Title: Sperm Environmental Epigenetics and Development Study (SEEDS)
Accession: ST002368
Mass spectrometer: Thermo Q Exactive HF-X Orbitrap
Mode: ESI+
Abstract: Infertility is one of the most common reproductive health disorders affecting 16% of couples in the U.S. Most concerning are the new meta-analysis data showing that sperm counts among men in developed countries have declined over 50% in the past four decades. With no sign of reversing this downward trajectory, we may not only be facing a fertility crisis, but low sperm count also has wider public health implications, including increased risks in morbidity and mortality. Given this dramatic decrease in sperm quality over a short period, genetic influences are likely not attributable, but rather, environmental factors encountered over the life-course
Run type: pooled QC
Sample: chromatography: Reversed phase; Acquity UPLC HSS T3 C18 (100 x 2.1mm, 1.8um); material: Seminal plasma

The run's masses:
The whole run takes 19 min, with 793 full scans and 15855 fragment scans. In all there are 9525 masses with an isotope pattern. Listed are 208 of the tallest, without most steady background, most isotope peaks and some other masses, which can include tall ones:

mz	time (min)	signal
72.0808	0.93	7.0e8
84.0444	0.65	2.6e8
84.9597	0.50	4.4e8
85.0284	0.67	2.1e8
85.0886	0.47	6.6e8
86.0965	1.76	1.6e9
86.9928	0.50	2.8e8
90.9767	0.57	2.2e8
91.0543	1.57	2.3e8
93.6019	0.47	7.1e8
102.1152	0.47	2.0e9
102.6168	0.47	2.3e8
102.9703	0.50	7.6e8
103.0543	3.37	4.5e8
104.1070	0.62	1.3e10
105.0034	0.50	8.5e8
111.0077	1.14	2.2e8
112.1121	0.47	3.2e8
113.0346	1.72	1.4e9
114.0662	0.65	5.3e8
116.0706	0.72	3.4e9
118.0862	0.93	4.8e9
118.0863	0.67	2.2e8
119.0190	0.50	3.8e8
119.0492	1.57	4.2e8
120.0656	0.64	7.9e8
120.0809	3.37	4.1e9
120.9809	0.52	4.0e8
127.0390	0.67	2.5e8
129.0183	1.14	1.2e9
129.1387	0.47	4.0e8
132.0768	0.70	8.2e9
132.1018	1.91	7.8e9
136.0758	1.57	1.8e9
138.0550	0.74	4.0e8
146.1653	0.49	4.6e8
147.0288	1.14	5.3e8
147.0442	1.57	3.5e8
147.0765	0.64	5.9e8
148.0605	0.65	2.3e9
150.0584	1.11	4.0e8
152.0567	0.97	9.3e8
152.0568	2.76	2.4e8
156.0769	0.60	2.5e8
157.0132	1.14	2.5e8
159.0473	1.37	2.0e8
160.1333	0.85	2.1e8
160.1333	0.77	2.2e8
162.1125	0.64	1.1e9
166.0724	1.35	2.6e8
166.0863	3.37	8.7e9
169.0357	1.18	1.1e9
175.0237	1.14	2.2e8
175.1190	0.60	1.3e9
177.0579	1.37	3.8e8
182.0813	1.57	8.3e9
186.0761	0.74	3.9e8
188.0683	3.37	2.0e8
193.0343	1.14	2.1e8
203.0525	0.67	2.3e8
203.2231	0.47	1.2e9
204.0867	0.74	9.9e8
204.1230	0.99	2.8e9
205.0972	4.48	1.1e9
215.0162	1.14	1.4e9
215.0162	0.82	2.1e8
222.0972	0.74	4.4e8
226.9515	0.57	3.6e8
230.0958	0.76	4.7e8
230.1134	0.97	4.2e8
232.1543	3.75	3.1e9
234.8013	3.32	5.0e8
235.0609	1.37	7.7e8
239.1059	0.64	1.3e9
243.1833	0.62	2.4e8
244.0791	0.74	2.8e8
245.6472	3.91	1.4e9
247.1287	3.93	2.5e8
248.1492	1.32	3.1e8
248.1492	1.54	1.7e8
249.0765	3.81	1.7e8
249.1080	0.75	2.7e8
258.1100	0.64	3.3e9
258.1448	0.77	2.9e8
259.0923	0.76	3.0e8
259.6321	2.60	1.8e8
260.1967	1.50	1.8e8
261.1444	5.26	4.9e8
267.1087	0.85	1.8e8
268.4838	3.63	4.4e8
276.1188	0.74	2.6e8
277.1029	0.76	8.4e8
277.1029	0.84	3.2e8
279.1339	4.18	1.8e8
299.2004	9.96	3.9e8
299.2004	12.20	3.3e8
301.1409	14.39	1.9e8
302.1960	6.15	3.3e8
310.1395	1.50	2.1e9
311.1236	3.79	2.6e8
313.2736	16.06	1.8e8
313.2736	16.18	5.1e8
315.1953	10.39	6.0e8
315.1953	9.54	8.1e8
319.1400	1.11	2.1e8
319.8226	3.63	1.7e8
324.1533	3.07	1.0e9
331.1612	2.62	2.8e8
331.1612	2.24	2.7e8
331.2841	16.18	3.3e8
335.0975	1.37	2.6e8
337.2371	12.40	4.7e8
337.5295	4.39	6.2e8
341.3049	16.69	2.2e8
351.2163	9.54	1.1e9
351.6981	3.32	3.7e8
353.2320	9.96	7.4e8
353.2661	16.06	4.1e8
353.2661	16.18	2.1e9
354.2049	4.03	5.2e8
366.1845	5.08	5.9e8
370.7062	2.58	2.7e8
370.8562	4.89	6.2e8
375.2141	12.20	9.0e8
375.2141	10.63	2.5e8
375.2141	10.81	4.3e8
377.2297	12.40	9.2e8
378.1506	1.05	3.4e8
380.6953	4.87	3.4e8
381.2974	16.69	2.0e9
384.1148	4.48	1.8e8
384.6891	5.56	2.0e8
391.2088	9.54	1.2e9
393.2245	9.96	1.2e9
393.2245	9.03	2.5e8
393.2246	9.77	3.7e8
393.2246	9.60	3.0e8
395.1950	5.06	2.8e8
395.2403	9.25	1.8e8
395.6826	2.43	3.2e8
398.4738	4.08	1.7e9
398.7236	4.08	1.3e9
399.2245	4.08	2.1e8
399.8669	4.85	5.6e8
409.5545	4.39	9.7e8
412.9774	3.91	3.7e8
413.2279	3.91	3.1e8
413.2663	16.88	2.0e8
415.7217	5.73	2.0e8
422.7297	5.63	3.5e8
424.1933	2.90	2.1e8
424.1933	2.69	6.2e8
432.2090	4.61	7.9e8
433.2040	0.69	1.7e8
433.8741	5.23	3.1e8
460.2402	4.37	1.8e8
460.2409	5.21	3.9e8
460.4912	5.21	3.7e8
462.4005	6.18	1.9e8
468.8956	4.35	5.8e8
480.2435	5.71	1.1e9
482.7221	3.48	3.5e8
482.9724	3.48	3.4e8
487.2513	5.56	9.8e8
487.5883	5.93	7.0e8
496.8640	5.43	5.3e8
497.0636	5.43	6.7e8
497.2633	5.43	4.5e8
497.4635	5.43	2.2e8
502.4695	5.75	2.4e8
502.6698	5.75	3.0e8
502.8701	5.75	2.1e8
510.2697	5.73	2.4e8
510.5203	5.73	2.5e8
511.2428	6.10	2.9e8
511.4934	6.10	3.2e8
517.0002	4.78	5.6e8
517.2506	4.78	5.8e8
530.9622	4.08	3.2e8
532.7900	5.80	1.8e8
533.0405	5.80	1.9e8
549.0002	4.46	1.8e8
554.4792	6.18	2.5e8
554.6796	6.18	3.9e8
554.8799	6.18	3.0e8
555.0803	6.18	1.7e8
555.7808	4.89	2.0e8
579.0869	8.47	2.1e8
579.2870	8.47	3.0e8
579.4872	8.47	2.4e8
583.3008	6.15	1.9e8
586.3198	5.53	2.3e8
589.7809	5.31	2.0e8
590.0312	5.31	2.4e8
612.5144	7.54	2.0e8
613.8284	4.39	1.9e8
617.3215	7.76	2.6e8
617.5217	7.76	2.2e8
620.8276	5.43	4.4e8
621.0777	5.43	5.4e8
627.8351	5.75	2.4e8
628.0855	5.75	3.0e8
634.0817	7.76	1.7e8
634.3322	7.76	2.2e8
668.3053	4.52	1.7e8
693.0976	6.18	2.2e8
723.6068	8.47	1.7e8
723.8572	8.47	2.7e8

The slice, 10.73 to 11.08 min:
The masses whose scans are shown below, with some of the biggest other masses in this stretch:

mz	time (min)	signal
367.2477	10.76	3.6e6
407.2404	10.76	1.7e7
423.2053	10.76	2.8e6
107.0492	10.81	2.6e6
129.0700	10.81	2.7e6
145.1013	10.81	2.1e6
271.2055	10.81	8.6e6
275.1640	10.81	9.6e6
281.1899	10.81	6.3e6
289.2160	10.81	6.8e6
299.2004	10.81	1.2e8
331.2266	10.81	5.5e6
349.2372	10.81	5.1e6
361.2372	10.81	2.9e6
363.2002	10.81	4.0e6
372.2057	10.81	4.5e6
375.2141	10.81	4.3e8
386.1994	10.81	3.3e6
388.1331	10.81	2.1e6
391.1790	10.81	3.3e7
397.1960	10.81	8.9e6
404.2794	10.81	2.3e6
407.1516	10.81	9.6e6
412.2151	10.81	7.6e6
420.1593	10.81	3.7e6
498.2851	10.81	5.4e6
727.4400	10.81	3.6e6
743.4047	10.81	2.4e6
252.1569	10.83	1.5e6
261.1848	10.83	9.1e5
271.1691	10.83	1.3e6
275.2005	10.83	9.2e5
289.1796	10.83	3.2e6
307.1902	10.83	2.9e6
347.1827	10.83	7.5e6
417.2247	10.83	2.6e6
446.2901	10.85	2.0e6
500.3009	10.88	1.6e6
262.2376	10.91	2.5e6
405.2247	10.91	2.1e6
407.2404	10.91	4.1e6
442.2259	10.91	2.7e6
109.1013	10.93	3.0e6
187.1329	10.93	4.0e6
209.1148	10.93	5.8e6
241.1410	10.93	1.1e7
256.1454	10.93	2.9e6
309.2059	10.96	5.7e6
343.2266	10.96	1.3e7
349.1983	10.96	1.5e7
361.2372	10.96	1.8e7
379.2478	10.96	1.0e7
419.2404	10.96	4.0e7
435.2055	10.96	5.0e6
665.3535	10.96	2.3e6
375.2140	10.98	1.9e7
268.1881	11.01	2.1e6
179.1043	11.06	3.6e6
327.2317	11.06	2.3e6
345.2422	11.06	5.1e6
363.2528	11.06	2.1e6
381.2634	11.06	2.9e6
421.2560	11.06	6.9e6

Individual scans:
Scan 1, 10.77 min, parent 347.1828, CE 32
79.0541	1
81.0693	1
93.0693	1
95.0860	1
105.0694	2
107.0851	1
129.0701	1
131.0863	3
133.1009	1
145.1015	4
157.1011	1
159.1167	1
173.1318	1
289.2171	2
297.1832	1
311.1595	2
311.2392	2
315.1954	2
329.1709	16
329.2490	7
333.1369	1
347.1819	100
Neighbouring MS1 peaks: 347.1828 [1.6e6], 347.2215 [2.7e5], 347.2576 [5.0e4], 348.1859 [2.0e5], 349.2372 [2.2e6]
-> Ion C18H28NaO5+, likely [M+Na]+ of C18H28O5; structure open.

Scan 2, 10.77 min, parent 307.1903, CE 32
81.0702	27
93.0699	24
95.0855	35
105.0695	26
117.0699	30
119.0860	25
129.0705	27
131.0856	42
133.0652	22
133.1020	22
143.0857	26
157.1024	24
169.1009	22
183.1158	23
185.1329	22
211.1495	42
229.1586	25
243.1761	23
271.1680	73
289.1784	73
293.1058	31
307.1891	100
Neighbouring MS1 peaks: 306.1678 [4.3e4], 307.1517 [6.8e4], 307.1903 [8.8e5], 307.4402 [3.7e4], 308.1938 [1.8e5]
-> The ion is C18H27O4+. Confidence 1.00.
Peaks:
  81.0702 C6H9+
  93.0699 C7H9+
  95.0855 C7H11+
  105.0695 C8H9+
  117.0699 C9H9+ loss of C9H18O4
  119.0860 C9H11+ loss of C9H16O4
  129.0705 C10H9+ loss of C8H18O4
  131.0856 C10H11+ loss of C8H16O4
  133.0652 C9H9O+ loss of C9H18O3
  133.1020 C10H13+ loss of C8H14O4
  143.0857 C11H11+ loss of C7H16O4
  185.1329 C14H17+ loss of C4H10O4
  229.1586 C16H21O+ loss of C2H6O3
  307.1891 C18H27O4+ precursor

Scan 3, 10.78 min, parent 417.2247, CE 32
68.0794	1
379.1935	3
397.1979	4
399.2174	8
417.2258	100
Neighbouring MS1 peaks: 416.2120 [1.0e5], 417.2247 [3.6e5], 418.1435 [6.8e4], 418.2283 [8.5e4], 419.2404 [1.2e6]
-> The ion is C22H34NaO6+. A better scan would help confirm this.

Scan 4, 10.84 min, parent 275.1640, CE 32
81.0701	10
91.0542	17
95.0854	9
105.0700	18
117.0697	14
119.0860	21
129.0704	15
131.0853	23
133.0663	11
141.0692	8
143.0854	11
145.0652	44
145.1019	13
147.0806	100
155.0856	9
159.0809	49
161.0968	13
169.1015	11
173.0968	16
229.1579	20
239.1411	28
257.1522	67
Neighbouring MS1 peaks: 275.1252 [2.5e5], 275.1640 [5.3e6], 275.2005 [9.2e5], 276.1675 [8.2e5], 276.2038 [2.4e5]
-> Precursor loses CH2O2 to 229.1579. By mass alone: 169.1015 C13H13+, 155.0856 C12H11+, 145.1019 C11H13+, 143.0854 C11H11+, 131.0853 C10H11+, 129.0704 C10H9+, 119.0860 C9H11+, 117.0697 C9H9+, 105.0700 C8H9+, 95.0854 C7H11+, 91.0542 C7H7+, 81.0701 C6H9+. No formula scored well. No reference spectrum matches.

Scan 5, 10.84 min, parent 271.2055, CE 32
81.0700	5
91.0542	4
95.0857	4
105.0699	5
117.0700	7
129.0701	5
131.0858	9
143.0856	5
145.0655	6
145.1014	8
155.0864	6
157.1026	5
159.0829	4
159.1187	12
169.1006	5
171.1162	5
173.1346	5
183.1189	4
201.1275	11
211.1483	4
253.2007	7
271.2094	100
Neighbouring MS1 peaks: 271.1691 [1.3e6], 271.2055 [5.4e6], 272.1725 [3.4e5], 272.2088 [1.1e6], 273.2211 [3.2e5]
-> By mass alone: 145.1014 C11H13+, 143.0856 C11H11+, 131.0858 C10H11+, 129.0701 C10H9+, 117.0700 C9H9+, 105.0699 C8H9+, 95.0857 C7H11+, 91.0542 C7H7+, 81.0700 C6H9+. No formula scored well. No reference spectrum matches.

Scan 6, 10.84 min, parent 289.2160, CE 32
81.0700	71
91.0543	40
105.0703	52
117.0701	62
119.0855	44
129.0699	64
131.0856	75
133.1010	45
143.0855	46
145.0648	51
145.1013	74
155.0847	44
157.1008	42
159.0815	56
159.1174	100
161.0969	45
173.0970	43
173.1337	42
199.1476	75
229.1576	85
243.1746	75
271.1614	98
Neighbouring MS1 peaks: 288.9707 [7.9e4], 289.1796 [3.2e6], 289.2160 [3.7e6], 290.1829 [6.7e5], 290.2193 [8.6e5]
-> Precursor loses C2H6O to 243.1746. By mass alone: 159.1174 C12H15+, 157.1008 C12H13+, 145.1013 C11H13+, 143.0855 C11H11+, 133.1010 C10H13+, 131.0856 C10H11+, 129.0699 C10H9+, 119.0855 C9H11+, 117.0701 C9H9+, 105.0703 C8H9+, 91.0543 C7H7+, 81.0700 C6H9+. No formula scored well. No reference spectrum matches.

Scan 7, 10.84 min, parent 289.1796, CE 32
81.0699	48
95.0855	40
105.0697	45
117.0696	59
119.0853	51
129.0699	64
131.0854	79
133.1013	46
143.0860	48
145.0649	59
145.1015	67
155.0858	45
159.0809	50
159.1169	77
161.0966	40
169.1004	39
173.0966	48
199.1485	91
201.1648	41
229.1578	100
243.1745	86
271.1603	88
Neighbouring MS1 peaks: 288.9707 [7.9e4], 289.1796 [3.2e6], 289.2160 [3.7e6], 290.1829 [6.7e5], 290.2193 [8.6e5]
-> Comes out with scan 2, and together they fit one molecule, C18H26O4, as [M+H]+ there and [M+H-H2O]+ here. So this ion is probably C18H25O3+.
Peaks:
  81.0699 C6H9+
  95.0855 C7H11+ loss of C11H14O3
  105.0697 C8H9+ loss of C10H16O3
  117.0696 C9H9+ loss of C9H16O3
  119.0853 C9H11+ loss of C9H14O3
  129.0699 C10H9+ loss of C8H16O3
  131.0854 C10H11+ loss of C8H14O3
  133.1013 C10H13+ loss of C8H12O3
  143.0860 C11H11+ loss of C7H14O3
  145.0649 C10H9O+ loss of C8H16O2
  145.1015 C11H13+ loss of C7H12O3
  155.0858 C12H11+ loss of C6H14O3
  159.0809 C11H11O+ loss of C7H14O2
  159.1169 C12H15+ loss of C6H10O3
  161.0966 C11H13O+ loss of C7H12O2
  169.1004 C13H13+ loss of C5H12O3
  173.0966 C12H13O+ loss of C6H12O2
  199.1485 C15H19+ loss of C3H6O3
  201.1648 C15H21+ loss of C3H4O3
  243.1745 C17H23O+ loss of CH2O2

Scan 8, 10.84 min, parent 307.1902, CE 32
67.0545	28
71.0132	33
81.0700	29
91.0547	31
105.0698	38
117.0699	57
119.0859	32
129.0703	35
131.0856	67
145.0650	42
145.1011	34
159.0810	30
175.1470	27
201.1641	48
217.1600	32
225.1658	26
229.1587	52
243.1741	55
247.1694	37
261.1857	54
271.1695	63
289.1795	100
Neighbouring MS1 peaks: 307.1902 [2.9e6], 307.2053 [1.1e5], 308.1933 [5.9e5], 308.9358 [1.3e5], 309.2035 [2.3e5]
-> Level 3: related to the [M+H-H2O]+ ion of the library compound, C=C1C(=O)OC2C1CCC(C)C(CCC(=O)O)C2(C)O, with +C3H6 (+42.0470 Da). Ion formula C18H27O4+. The formula is firmer than the structure.
Peaks:
  81.0700 C6H9+
  91.0547 C7H7+
  105.0698 C8H9+
  117.0699 C9H9+ loss of C9H18O4
  119.0859 C9H11+ loss of C9H16O4
  129.0703 C10H9+ loss of C8H18O4
  131.0856 C10H11+ loss of C8H16O4
  145.0650 C10H9O+ loss of C8H18O3
  145.1011 C11H13+ loss of C7H14O4
  159.0810 C11H11O+ loss of C7H16O3
  201.1641 C15H21+ loss of C3H6O4
  229.1587 C16H21O+ loss of C2H6O3
  243.1741 C17H23O+ loss of CH2O2 + H2O
  261.1857 C17H25O2+ loss of CH2O2
  271.1695 C18H23O2+ loss of 2 H2O
  289.1795 C18H25O3+ loss of H2O

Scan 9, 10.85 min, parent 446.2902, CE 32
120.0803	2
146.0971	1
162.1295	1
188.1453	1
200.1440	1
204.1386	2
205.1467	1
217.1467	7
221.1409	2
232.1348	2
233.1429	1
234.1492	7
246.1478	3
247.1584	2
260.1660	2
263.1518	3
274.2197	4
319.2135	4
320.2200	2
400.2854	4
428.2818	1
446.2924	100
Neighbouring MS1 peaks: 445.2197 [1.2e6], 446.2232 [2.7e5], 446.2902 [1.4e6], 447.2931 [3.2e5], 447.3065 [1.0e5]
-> The ion is C26H40NO5+. Confidence 0.91.
Peaks:
  120.0803 C8H10N+
  146.0971 C10H12N+
  200.1440 C14H18N+
  204.1386 C13H18NO+
  205.1467 C13H19NO+•
  217.1467 C14H19NO+•
  234.1492 C14H20NO2+
  263.1518 C15H21NO3+•
  319.2135 C19H29NO3+•
  400.2854 C25H38NO3+ loss of CH2O2
  446.2924 C26H40NO5+ precursor

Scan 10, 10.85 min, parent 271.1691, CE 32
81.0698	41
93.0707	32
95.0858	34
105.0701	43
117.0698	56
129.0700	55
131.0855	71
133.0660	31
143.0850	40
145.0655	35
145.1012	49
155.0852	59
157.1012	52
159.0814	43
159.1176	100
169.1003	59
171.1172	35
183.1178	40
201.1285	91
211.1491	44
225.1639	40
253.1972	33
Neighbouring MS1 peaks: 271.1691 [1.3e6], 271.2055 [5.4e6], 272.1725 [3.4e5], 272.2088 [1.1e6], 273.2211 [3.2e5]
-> Comes out with scan 2, and the two masses fit one molecule, C18H26O4, as [M+H]+ there and [M+H-2H2O]+ here. That would make the ion C18H23O2+.
Peaks:
  81.0698 C6H9+ loss of C12H14O2
  93.0707 C7H9+ loss of C11H14O2
  95.0858 C7H11+ loss of C11H12O2
  105.0701 C8H9+ loss of C10H14O2
  117.0698 C9H9+ loss of C9H14O2
  129.0700 C10H9+ loss of C8H14O2
  131.0855 C10H11+ loss of C8H12O2
  143.0850 C11H11+ loss of C7H12O2
  145.0655 C10H9O+ loss of C8H14O
  145.1012 C11H13+ loss of C7H10O2
  155.0852 C12H11+ loss of C6H12O2
  157.1012 C12H13+ loss of C6H10O2
  159.0814 C11H11O+ loss of C7H12O
  159.1176 C12H15+ loss of C6H8O2
  171.1172 C13H15+ loss of C5H8O2
  183.1178 C14H15+ loss of C4H8O2
  201.1285 C14H17O+ loss of C4H6O
  211.1491 C16H19+ loss of C2H4O2
  225.1639 C17H21+ loss of CH2O2

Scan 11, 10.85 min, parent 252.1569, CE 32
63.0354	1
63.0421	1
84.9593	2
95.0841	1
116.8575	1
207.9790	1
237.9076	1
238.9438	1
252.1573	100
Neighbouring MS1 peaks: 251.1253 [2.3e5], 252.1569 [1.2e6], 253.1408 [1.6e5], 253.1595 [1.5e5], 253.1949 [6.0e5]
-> The ion is C12H23NNaO3+. This ion alone may not settle the call.

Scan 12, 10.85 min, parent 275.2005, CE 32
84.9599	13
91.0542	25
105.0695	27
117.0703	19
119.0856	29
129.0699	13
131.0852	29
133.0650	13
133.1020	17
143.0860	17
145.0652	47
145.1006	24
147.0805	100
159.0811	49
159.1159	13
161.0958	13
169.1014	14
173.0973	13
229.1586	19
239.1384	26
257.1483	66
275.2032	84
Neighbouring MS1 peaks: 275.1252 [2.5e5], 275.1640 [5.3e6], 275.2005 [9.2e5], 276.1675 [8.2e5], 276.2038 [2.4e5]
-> By mass alone: 143.0860 C11H11+, 131.0852 C10H11+, 129.0699 C10H9+, 119.0856 C9H11+, 117.0703 C9H9+, 105.0695 C8H9+, 91.0542 C7H7+. No formula scored well. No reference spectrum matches. The spectrum may be mixed.

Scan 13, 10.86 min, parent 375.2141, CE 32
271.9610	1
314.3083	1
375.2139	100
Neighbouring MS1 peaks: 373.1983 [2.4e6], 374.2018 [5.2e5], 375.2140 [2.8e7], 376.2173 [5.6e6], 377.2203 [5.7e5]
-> The ion is C20H32NaO5+. A better scan would help confirm this.

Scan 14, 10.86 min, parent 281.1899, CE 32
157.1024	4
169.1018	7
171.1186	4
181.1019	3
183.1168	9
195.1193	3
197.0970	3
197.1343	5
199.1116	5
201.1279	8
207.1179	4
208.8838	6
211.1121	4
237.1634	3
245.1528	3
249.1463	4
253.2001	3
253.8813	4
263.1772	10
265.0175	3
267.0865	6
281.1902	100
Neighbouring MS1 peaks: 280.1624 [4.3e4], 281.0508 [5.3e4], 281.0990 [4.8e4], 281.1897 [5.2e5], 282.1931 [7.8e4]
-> The ion is C20H25O+. A better scan would help confirm this.

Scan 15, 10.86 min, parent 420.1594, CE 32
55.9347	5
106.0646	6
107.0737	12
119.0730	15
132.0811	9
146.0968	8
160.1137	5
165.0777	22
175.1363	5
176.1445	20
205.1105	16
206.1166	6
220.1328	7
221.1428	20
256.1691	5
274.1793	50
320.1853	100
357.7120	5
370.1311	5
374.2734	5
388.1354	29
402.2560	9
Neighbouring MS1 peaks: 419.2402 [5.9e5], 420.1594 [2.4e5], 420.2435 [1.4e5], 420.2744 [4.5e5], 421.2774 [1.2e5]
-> Likely iron adduct ion: FeC18H35NO4Cl+. A better scan would help confirm this. Confidence 0.78. The spectrum may be mixed.

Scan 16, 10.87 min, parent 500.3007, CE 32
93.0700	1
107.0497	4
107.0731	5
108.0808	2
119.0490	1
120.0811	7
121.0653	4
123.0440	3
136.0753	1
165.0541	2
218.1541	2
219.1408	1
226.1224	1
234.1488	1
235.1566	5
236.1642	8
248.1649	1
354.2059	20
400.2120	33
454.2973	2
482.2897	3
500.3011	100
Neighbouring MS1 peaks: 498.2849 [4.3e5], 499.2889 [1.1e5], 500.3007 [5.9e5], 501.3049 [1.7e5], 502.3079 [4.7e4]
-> The ion is C29H42NO6+. Confidence 0.97. Class: Carboxylic acids and derivatives.
Peaks:
  93.0700 C7H9+
  107.0497 C7H7O+
  107.0731 C7H9N+•
  108.0808 C7H10N+
  119.0490 C8H7O+
  120.0811 C8H10N+
  121.0653 C8H9O+
  123.0440 C7H7O2+
  136.0753 C8H10NO+
  165.0541 C9H9O3+
  218.1541 C14H20NO+
  226.1224 C15H16NO+
  234.1488 C14H20NO2+
  235.1566 C14H21NO2+•
  236.1642 C14H22NO2+
  248.1649 C15H22NO2+
  354.2059 C22H28NO3+ loss of C7H14O3
  400.2120 C23H30NO5+ loss of C6H12O
  482.2897 C29H40NO5+ loss of H2O
  500.3011 C29H42NO6+ precursor

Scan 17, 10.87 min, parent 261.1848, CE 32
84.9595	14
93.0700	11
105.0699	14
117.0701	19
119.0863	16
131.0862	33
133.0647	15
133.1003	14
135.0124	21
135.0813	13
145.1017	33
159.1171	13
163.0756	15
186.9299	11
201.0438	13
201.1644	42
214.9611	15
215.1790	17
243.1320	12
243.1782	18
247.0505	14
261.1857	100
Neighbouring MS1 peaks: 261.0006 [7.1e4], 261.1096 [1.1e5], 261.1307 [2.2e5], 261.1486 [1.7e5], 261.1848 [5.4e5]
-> Appears at about the same time as scan 8, whose fragments include this mass, so it may be a piece broken off in the ion source. Without that clue: The ion is C17H25O2+. Confidence 1.00.
Peaks:
  93.0700 C7H9+ loss of C10H16O2
  105.0699 C8H9+ loss of C9H16O2
  117.0701 C9H9+ loss of C8H16O2
  119.0863 C9H11+ loss of C8H14O2
  131.0862 C10H11+ loss of C7H14O2
  133.0647 C9H9O+ loss of C8H16O
  133.1003 C10H13+ loss of C7H12O2
  135.0813 C9H11O+ loss of C8H14O
  145.1017 C11H13+ loss of C6H12O2
  159.1171 C12H15+ loss of C5H10O2
  163.0756 C10H11O2+ loss of C7H14
  201.1644 C15H21+ loss of C2H4O2
  215.1790 C16H23+ loss of CH2O2
  261.1857 C17H25O2+ precursor

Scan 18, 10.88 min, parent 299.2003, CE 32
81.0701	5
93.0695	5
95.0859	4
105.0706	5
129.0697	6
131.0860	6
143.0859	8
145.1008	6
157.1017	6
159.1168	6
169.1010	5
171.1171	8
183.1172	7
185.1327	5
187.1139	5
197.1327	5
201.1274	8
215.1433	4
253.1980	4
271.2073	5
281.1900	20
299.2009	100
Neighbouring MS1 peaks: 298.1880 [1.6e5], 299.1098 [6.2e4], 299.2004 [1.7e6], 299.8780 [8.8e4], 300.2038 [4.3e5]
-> The ion is C20H27O2+. Confidence 1.00.
Peaks:
  81.0701 C6H9+
  93.0695 C7H9+
  95.0859 C7H11+
  105.0706 C8H9+ loss of C12H18O2
  129.0697 C10H9+ loss of C10H18O2
  131.0860 C10H11+ loss of C10H16O2
  143.0859 C11H11+ loss of C9H16O2
  145.1008 C11H13+ loss of C9H14O2
  157.1017 C12H13+ loss of C8H14O2
  159.1168 C12H15+ loss of C8H12O2
  169.1010 C13H13+ loss of C7H14O2
  171.1171 C13H15+ loss of C7H12O2
  183.1172 C14H15+ loss of C6H12O2
  185.1327 C14H17+ loss of C6H10O2
  197.1327 C15H17+ loss of C5H10O2
  201.1274 C14H17O+ loss of C6H10O
  215.1433 C15H19O+ loss of C5H8O
  281.1900 C20H25O+ loss of H2O
  299.2009 C20H27O2+ precursor

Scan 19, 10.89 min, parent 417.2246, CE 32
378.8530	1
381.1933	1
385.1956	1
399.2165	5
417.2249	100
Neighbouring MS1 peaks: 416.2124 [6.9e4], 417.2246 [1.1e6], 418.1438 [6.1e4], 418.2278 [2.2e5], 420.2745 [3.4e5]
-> Ion C22H34NaO6+, likely [M+Na]+ of C22H34O6; structure open.

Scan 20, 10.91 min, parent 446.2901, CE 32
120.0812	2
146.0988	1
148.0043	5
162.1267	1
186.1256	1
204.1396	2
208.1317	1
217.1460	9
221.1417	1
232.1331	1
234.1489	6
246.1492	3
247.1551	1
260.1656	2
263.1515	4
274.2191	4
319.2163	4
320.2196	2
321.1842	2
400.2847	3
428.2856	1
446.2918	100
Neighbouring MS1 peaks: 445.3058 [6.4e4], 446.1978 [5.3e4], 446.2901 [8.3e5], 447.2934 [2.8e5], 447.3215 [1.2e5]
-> The ion is C26H40NO5+. Confidence 0.91.
Peaks:
  120.0812 C8H10N+
  217.1460 C14H19NO+•
  221.1417 C13H19NO2+•
  232.1331 C14H18NO2+
  234.1489 C14H20NO2+
  246.1492 C15H20NO2+
  260.1656 C16H22NO2+ loss of C10H18O3
  263.1515 C15H21NO3+•
  400.2847 C25H38NO3+ loss of CH2O2
  446.2918 C26H40NO5+ precursor

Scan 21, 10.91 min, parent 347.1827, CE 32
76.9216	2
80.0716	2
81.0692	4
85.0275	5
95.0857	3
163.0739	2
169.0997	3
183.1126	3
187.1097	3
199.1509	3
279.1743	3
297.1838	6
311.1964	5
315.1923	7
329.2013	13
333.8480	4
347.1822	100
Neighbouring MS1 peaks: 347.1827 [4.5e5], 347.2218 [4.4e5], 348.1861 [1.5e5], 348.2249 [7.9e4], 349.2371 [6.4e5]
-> Tentative composition C18H28NaO5+. A better scan would help confirm this.

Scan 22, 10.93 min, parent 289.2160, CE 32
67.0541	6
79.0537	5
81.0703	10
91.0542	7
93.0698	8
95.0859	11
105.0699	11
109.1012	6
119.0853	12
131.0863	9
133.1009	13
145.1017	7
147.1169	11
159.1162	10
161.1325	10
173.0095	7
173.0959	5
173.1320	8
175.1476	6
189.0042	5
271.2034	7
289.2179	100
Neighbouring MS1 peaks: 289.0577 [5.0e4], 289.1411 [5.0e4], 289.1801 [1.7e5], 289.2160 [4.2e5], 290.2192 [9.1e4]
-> The ion is C19H29O2+. Confidence 1.00.
Peaks:
  67.0541 C5H7+
  79.0537 C6H7+
  81.0703 C6H9+
  91.0542 C7H7+ loss of C12H22O2
  93.0698 C7H9+ loss of C12H20O2
  95.0859 C7H11+ loss of C12H18O2
  105.0699 C8H9+ loss of C11H20O2
  109.1012 C8H13+ loss of C11H16O2
  119.0853 C9H11+ loss of C10H18O2
  131.0863 C10H11+ loss of C9H18O2
  133.1009 C10H13+ loss of C9H16O2
  145.1017 C11H13+ loss of C8H16O2
  147.1169 C11H15+ loss of C8H14O2
  159.1162 C12H15+ loss of C7H14O2
  161.1325 C12H17+ loss of C7H12O2
  173.0959 C12H13O+ loss of C7H16O
  173.1320 C13H17+ loss of C6H12O2
  175.1476 C13H19+ loss of C6H10O2
  289.2179 C19H29O2+ precursor

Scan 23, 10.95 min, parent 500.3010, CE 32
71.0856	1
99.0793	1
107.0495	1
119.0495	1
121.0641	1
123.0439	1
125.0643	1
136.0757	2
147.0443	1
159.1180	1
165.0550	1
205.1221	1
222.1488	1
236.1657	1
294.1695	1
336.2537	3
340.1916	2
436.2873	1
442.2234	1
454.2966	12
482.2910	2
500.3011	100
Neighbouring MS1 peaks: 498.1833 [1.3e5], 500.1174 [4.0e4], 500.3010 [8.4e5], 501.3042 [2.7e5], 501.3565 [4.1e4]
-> Ion C29H42NO6+, likely [M+H]+ of C29H41NO6; structure open. Confidence 0.96. Class: Carboxylic acids and derivatives.
Peaks:
  71.0856 C5H11+
  107.0495 C7H7O+
  119.0495 C8H7O+
  121.0641 C8H9O+
  123.0439 C7H7O2+
  136.0757 C8H10NO+
  147.0443 C9H7O2+
  159.1180 C12H15+
  165.0550 C9H9O3+
  205.1221 C13H17O2+
  222.1488 C13H20NO2+
  236.1657 C14H22NO2+
  294.1695 C16H24NO4+
  336.2537 C20H34NO3+ loss of C9H8O3
  340.1916 C21H26NO3+ loss of C8H16O3
  442.2234 C25H32NO6+ loss of C4H10
  454.2966 C28H40NO4+ loss of CH2O2
  482.2910 C29H40NO5+ loss of H2O
  500.3011 C29H42NO6+ precursor

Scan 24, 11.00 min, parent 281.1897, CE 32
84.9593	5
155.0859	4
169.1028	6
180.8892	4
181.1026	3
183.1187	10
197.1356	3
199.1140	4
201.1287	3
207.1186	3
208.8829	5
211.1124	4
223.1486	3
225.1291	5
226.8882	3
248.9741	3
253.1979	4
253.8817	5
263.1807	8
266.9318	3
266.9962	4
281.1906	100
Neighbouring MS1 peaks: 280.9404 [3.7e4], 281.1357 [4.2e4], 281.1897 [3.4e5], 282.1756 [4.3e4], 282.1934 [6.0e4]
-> The ion is C20H25O+. A better scan would help confirm this.

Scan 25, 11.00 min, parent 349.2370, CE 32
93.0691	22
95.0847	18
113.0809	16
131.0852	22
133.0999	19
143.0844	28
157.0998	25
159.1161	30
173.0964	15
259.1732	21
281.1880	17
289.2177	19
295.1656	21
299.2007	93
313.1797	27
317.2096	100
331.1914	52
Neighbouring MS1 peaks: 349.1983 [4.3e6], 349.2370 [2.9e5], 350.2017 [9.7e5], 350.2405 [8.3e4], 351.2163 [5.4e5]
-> The ion is C21H33O4+. A better scan would help confirm this. The spectrum may be mixed.

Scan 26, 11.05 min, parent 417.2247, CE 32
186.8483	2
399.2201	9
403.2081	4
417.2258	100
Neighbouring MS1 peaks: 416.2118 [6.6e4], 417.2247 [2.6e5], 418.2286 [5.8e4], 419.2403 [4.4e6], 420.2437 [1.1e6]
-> Tentative composition C22H34NaO6+.

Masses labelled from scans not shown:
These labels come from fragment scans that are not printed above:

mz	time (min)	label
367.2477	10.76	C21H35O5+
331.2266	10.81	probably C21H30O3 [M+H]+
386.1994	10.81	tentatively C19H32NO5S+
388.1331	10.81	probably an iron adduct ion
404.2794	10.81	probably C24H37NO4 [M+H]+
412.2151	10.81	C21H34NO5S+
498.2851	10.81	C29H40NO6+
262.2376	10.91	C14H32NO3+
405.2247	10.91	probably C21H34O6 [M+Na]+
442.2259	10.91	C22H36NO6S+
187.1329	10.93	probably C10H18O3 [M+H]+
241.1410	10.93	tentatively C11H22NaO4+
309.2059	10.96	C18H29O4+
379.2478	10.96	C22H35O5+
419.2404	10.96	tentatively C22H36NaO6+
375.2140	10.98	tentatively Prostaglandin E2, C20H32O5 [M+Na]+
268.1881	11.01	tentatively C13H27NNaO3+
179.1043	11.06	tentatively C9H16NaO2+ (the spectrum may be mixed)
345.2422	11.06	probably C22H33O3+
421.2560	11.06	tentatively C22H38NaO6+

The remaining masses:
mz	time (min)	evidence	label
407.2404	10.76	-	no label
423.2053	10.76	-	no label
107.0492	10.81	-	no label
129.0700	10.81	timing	probably an in-source fragment of the molecule that gives 307.1902 (C18H26O4)
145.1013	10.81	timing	probably an in-source fragment of the molecule that gives 347.1827 (C18H28O5)
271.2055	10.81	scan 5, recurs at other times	no label (perhaps background, or a peak's tail)
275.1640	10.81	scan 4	no label
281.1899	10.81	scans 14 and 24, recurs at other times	probably C20H25O+ (perhaps background, or a peak's tail)
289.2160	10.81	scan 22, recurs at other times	C19H29O2+ (perhaps background, or a peak's tail)
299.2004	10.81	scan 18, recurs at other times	C20H27O2+ (perhaps background, or a peak's tail)
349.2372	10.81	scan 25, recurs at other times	probably C21H33O4+ (the spectrum may be mixed) (perhaps background, or a peak's tail)
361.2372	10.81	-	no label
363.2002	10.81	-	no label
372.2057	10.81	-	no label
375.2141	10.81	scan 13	probably C20H32NaO5+, which with 397.1960 and 727.4400 fits [M+Na]+ of C20H32O5
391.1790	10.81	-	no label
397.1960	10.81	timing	probably [M+2Na-H]+ of the molecule that gives 375.2141 (C20H32O5)
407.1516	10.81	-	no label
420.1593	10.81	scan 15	probably an iron adduct ion
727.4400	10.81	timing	probably [2M+Na]+ of the molecule that gives 375.2141 (C20H32O5)
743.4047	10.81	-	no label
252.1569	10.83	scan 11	probably C12H23NNaO3+
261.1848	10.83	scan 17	C17H25O2+
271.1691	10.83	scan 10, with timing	probably [M+H-2H2O]+ of the molecule that gives 307.1902 (C18H26O4)
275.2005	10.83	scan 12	no label
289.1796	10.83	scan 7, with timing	probably [M+H-H2O]+ of the molecule that gives 307.1902 (C18H26O4)
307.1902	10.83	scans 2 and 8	C18H27O4+, which with 289.1796, 271.1691 and 129.0700 fits [M+H]+ of C18H26O4
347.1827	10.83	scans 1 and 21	probably C18H28O5 [M+Na]+
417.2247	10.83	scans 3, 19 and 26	probably C22H34O6 [M+Na]+
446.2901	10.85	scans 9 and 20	C26H40NO5+
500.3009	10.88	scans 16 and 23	probably C29H41NO6 [M+H]+
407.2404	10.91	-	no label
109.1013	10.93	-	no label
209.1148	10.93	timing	probably [M+Na]+ of the molecule that gives 187.1329 (C10H18O3)
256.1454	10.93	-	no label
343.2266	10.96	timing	probably [M+H-2H2O]+ of the molecule that gives 379.2478 (C22H34O5)
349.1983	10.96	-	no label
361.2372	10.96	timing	probably [M+H-H2O]+ of the molecule that gives 379.2478 (C22H34O5)
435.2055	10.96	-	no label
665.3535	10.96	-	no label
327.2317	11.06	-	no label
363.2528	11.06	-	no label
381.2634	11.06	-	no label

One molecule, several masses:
- At 10.81 min, 3 masses probably come from one molecule, C20H32O5: 375.2141 [M+Na]+, 397.1960 [M+2Na-H]+ and 727.4400 [2M+Na]+.
- At 10.83 min, 2 masses probably come from one molecule, C18H28O5: 347.1827 [M+Na]+ and 145.1013 fragment.
- At 10.83 min, 4 masses probably come from one molecule, C18H26O4: 307.1902 [M+H]+, 289.1796 [M+H-H2O]+, 271.1691 [M+H-2H2O]+ and 129.0700 fragment.
- At 10.93 min, 2 masses probably come from one molecule, C10H18O3: 187.1329 [M+H]+ and 209.1148 [M+Na]+.
- At 10.96 min, 3 masses probably come from one molecule, C22H34O5: 379.2478 [M+H]+, 361.2372 [M+H-H2O]+ and 343.2266 [M+H-2H2O]+.